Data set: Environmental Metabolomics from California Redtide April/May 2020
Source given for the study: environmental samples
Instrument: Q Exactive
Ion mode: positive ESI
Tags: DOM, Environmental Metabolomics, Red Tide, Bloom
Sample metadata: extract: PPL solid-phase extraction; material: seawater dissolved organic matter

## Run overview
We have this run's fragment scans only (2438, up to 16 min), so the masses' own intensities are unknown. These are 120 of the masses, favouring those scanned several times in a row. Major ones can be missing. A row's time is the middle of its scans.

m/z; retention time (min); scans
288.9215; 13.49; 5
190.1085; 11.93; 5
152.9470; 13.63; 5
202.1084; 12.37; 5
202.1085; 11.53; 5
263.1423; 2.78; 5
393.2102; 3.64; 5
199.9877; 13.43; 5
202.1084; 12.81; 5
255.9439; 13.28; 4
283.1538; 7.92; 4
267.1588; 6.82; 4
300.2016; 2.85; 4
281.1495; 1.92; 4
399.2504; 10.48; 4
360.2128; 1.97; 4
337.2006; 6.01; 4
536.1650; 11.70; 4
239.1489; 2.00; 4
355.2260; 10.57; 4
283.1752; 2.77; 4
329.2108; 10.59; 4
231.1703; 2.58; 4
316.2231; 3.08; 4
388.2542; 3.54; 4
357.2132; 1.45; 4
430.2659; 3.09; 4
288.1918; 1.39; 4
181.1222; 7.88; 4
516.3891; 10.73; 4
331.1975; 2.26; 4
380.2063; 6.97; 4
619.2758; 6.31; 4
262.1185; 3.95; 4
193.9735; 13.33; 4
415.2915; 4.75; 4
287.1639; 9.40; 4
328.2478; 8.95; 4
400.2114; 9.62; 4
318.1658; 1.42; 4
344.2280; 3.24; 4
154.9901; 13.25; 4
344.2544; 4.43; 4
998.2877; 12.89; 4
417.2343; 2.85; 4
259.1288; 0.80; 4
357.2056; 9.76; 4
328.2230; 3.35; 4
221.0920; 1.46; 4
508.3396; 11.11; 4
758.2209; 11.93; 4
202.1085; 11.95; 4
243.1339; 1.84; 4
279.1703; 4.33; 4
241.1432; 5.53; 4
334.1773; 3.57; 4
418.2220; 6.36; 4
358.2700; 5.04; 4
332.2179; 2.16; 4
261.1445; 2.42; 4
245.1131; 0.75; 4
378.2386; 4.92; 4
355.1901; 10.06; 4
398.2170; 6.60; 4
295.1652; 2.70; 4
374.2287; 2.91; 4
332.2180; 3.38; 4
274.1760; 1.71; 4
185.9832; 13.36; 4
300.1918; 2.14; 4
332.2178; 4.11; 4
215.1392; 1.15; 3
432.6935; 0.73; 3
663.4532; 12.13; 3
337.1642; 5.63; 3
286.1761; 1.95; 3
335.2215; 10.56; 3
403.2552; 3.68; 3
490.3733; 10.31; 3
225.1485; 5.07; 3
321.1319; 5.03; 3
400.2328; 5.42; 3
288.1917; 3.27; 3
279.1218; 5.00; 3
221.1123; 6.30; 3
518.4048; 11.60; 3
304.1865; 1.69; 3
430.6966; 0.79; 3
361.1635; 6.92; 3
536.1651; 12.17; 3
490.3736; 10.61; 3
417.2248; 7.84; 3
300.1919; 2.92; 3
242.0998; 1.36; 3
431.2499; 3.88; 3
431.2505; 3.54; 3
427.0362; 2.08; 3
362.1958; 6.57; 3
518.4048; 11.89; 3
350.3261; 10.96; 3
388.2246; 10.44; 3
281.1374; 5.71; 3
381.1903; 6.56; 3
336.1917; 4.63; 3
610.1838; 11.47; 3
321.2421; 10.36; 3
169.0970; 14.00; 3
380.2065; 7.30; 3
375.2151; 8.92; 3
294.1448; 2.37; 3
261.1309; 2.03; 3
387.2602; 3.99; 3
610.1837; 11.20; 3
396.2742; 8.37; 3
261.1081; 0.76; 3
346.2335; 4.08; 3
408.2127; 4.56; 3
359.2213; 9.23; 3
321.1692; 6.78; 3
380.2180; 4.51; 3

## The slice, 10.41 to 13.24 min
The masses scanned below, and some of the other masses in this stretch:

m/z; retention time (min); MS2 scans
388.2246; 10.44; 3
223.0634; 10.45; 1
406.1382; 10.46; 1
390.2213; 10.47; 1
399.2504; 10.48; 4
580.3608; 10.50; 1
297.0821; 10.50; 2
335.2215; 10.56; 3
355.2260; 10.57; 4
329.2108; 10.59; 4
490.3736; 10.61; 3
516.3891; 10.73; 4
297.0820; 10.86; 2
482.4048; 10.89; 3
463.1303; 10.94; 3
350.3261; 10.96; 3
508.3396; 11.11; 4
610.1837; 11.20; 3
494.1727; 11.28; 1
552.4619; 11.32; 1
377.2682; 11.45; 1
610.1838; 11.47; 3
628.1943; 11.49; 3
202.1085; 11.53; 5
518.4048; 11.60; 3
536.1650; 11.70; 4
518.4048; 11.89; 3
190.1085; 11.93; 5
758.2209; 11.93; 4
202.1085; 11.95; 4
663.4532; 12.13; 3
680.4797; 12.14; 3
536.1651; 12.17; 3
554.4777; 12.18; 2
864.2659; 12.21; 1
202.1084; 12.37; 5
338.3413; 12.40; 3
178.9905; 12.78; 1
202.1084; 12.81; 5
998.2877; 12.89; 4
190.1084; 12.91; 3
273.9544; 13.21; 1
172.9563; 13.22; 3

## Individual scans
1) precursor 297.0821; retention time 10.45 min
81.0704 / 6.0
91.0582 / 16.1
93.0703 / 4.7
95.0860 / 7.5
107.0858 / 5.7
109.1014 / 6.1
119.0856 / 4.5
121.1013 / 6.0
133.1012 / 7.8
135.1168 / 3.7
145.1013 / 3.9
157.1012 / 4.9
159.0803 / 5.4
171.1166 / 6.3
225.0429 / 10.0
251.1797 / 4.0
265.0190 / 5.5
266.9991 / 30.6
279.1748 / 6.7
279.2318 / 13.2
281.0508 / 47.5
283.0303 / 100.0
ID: By mass alone: 95.0860 C7H11+, 81.0704 C6H9+.

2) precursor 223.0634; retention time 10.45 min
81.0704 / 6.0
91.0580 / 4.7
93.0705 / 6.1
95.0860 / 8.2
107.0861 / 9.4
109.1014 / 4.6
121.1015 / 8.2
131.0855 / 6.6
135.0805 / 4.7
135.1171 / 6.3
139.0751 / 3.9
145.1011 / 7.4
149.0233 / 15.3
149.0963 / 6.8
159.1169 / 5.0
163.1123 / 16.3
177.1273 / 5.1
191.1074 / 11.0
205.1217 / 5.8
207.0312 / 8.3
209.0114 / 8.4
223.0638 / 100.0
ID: By mass alone: 135.0805 C9H11O+, 131.0855 C10H11+, 107.0861 C8H11+, 95.0860 C7H11+, 93.0705 C7H9+, 81.0704 C6H9+.

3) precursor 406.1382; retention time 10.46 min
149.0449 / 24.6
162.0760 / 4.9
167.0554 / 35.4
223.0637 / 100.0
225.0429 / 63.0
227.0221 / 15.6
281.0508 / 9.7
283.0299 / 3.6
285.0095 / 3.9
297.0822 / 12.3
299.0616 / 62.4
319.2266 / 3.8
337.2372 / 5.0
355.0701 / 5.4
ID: Reads as siloxane background ion. Estimated probability 0.95.

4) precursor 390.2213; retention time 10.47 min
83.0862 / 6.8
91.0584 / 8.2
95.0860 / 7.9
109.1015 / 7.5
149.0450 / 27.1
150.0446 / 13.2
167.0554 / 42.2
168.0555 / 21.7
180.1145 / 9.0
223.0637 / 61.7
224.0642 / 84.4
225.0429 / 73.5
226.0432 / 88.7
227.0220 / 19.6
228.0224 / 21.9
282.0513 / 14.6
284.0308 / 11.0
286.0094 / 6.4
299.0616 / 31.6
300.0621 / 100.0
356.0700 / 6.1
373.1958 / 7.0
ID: By mass alone: 168.0555 C10H6N3+, 149.0450 C5H9O5+, 109.1015 C8H13+, 95.0860 C7H11+, 83.0862 C6H11+.

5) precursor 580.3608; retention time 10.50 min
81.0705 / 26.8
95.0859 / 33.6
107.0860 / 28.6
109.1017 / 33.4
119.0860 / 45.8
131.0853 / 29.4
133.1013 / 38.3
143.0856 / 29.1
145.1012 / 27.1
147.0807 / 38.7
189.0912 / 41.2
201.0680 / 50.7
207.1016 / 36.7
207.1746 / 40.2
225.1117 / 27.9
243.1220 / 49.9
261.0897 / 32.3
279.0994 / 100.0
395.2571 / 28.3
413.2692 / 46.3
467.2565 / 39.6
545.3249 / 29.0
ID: Precursor loses H2O + NH3 to 545.3249. By mass alone: 145.1012 C11H13+, 143.0856 C11H11+, 133.1013 C10H13+, 131.0853 C10H11+, 119.0860 C9H11+, 109.1017 C8H13+, 107.0860 C8H11+, 95.0859 C7H11+, 81.0705 C6H9+.

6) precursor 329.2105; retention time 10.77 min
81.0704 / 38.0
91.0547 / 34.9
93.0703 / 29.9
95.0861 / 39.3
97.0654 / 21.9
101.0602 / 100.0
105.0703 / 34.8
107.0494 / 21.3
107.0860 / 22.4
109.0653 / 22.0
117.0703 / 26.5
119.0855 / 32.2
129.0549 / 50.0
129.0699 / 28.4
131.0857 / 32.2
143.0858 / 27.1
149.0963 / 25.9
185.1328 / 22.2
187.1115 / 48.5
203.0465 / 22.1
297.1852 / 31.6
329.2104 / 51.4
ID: Tentatively the lipid FA 20:7;O methyl ester (C21H28O3, [M+H]+). Estimated probability 0.53.
Fragment ions: 329.2104 = precursor; 297.1852 = C20H25O2+; 187.1115 = C13H15O+; 185.1328 = C14H17+; 149.0963 = C10H13O+; 143.0858 = C11H11+; 131.0857 = C10H11+; 129.0699 = C10H9+; 129.0549 = C6H9O3+; 119.0855 = C9H11+; 117.0703 = C9H9+; 109.0653 = C7H9O+; 107.0860 = C8H11+; 107.0494 = C7H7O+; 105.0703 = C8H9+; 101.0602 = C5H9O2+; 97.0654 = C6H9O+; 95.0861 = C7H11+; 93.0703 = C7H9+; 91.0547 = C7H7+; 81.0704 = C6H9+

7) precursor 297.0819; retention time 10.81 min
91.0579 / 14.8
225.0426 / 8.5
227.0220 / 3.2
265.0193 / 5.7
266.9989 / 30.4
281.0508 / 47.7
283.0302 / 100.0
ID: Likely iron adduct ion: FeC10H25O4S+. Estimated probability 0.68.

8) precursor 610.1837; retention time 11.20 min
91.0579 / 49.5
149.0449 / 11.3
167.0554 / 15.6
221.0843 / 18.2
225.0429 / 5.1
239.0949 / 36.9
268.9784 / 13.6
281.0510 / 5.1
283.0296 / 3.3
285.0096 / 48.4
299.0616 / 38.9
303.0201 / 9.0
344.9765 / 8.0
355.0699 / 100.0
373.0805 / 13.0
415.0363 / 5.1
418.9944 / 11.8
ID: Reads as siloxane background ion. Estimated probability 0.95.

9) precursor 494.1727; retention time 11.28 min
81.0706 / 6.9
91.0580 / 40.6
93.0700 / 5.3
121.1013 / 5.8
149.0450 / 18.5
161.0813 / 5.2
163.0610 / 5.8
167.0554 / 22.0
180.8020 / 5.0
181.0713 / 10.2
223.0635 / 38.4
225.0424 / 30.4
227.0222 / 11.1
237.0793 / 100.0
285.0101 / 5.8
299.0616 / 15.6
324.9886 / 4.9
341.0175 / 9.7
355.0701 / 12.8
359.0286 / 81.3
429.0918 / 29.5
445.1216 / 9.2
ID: Reads as siloxane background ion. Estimated probability 0.95.

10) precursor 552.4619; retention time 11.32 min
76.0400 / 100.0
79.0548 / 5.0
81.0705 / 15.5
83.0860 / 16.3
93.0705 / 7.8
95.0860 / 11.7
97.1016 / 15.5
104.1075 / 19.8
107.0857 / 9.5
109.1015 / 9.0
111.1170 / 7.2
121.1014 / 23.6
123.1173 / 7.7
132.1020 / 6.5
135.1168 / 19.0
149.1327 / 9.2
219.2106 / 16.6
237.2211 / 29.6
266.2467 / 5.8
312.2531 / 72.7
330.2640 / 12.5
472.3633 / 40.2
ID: [M+H]+ of C33H61NO5; a weak lead is CC(C)CCCCCCCC=CCCC(=O)OC(CCCCCCCCCCC(C)C)CC(=O)NCC(=O)O or something close to it. Estimated probability 0.51. Class: Carboxylic acids and derivatives.
Fragment ions: 330.2640 = C18H36NO4+; 312.2531 = C18H34NO3+; 237.2211 = C16H29O+; 219.2106 = C16H27+; 149.1327 = C11H17+; 135.1168 = C10H15+; 132.1020 = C6H14NO2+; 123.1173 = C9H15+; 121.1014 = C9H13+; 111.1170 = C8H15+; 109.1015 = C8H13+; 107.0857 = C8H11+; 104.1075 = C5H14NO+; 97.1016 = C7H13+; 95.0860 = C7H11+; 93.0705 = C7H9+; 83.0860 = C6H11+; 81.0705 = C6H9+; 79.0548 = C6H7+; 76.0400 = C2H6NO2+
Structure candidates for C33H61NO5 [M+H]+, most likely first: 21% CC(C)CCCCCCCC=CCCC(=O)OC(CCCCCCCCCCC(C)C)CC(=O)NCC(=O)O; 7% 2-[8-[(Z)-pentadec-9-enoyl]oxyhexadecanoylamino]acetic acid, CCCCCC=CCCCCCCCC(=O)OC(CCCCCCCC)CCCCCCC(=O)NCC(=O)O; 72% something else

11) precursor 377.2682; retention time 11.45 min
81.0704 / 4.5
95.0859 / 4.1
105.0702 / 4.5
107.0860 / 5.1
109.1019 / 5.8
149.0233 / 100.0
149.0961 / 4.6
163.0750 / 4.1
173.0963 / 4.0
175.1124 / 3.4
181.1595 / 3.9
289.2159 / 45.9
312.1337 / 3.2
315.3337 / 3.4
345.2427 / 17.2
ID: C23H37O4+; most likely C23H36O4 as [M+H]+. No structure assigned. Estimated probability 0.86.
Fragment ions: 345.2427 = C22H33O3+; 289.2159 = C19H29O2+; 163.0750 = C10H11O2+; 149.0961 = C10H13O+; 149.0233 = C8H5O3+; 109.1019 = C8H13+; 107.0860 = C8H11+; 105.0702 = C8H9+; 95.0859 = C7H11+; 81.0704 = C6H9+
Structure candidates for C23H36O4 [M+H]+, most likely first: 23% CC(=O)OC1CCC2(C)C(CCC3C2CCC2(C)C(OC(C)=O)CCC32)C1; 77% something else

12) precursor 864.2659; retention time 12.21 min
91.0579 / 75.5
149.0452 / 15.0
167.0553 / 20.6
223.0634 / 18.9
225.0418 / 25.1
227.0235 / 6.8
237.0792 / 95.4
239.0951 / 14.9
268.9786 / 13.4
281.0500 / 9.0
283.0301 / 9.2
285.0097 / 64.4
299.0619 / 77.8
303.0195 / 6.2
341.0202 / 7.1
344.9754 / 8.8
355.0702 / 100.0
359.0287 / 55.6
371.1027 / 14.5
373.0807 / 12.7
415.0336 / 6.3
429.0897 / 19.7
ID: Reads as siloxane background ion. Estimated probability 0.95.

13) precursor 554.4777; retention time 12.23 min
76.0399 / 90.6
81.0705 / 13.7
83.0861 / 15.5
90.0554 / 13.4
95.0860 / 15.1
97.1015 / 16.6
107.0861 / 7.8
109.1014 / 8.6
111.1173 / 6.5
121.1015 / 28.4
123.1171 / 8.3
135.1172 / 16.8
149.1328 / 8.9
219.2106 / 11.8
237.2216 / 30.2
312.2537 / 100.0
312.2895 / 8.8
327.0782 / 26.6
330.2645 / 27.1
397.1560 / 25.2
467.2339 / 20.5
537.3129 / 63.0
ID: C33H64NO5+; most likely C33H63NO5 as [M+H]+. No structure assigned. Estimated probability 0.96. Class: Carboxylic acids and derivatives.
Fragment ions: 330.2645 = C18H36NO4+; 312.2895 = C19H38NO2+; 312.2537 = C18H34NO3+; 237.2216 = C16H29O+; 219.2106 = C16H27+; 149.1328 = C11H17+; 135.1172 = C10H15+; 123.1171 = C9H15+; 121.1015 = C9H13+; 111.1173 = C8H15+; 109.1014 = C8H13+; 107.0861 = C8H11+; 97.1015 = C7H13+; 95.0860 = C7H11+; 90.0554 = C3H8NO2+; 83.0861 = C6H11+; 81.0705 = C6H9+; 76.0399 = C2H6NO2+
Structure candidates for C33H63NO5 [M+H]+, most likely first: 10% Topostin B-553, CCCCCCCCCCCCCC(CC(=O)NCC(=O)O)OC(=O)CCCCCCCCCCCC(C)C; 5% CC(C)CCCCCCCCCCCC(=O)OC(CCCCCCCCCCC(C)C)CC(=O)NCC(=O)O; 85% something else

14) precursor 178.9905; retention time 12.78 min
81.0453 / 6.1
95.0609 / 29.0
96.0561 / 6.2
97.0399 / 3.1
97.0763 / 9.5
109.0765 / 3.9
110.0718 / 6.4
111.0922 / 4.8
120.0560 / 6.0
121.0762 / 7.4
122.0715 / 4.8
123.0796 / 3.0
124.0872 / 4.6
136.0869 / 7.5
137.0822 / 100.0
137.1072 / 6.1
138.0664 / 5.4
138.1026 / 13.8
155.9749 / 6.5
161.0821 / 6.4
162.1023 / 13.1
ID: Unknown.

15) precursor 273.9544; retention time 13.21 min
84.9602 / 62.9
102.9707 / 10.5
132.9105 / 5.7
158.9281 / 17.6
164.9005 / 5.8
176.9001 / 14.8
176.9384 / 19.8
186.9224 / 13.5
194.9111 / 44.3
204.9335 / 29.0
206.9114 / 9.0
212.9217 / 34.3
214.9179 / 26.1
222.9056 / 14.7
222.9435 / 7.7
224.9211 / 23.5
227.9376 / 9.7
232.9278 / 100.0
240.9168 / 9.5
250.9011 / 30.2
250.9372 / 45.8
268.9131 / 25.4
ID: Reads as inorganic or metal-containing ion. Estimated probability 0.80.

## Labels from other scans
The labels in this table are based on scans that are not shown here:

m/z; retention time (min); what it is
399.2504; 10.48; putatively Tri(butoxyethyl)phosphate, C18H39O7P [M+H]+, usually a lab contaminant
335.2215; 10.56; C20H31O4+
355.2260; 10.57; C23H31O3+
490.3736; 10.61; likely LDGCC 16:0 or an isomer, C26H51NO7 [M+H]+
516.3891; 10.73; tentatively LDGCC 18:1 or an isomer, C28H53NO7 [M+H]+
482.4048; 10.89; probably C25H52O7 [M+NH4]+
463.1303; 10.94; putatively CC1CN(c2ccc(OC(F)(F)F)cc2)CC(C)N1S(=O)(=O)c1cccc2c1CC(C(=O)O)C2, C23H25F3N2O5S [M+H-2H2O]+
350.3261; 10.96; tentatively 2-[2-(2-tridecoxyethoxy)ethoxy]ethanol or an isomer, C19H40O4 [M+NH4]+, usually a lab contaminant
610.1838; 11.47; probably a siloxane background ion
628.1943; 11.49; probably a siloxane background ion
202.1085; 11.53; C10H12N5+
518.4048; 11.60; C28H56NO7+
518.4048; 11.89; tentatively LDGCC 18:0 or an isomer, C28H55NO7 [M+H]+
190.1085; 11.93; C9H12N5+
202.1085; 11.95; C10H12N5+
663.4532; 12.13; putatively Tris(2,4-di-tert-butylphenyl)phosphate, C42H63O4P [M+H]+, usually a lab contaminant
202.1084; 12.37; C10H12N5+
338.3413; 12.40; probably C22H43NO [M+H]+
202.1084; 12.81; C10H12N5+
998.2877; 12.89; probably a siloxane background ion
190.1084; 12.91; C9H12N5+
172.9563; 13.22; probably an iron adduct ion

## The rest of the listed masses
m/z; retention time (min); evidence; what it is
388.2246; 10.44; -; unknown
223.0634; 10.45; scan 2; unknown
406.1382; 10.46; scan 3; probably a siloxane background ion
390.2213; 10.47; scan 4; unknown
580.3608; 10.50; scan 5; unknown
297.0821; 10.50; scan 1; unknown
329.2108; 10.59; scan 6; tentatively FA 20:7;O methyl ester, C21H28O3 [M+H]+
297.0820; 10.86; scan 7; probably an iron adduct ion
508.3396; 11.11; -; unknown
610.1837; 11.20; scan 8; probably a siloxane background ion
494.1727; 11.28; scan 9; probably a siloxane background ion
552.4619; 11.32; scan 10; tentatively CC(C)CCCCCCCC=CCCC(=O)OC(CCCCCCCCCCC(C)C)CC(=O)NCC(=O)O or an isomer, C33H61NO5 [M+H]+
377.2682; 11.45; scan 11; probably C23H36O4 [M+H]+
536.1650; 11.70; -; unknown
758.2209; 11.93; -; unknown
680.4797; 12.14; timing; probably [M+NH4]+ of the molecule that gives 663.4532 (putatively Tris(2,4-di-tert-butylphenyl)phosphate), usually a lab contaminant
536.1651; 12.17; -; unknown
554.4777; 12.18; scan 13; probably C33H63NO5 [M+H]+
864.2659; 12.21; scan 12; probably a siloxane background ion
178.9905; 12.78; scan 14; unknown
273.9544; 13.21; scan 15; probably an inorganic or metal-containing ion

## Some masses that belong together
- At 12.13 min, 2 masses probably come from one molecule, putatively Tris(2,4-di-tert-butylphenyl)phosphate (C42H63O4P), usually a lab contaminant: 663.4532 [M+H]+ and 680.4797 [M+NH4]+.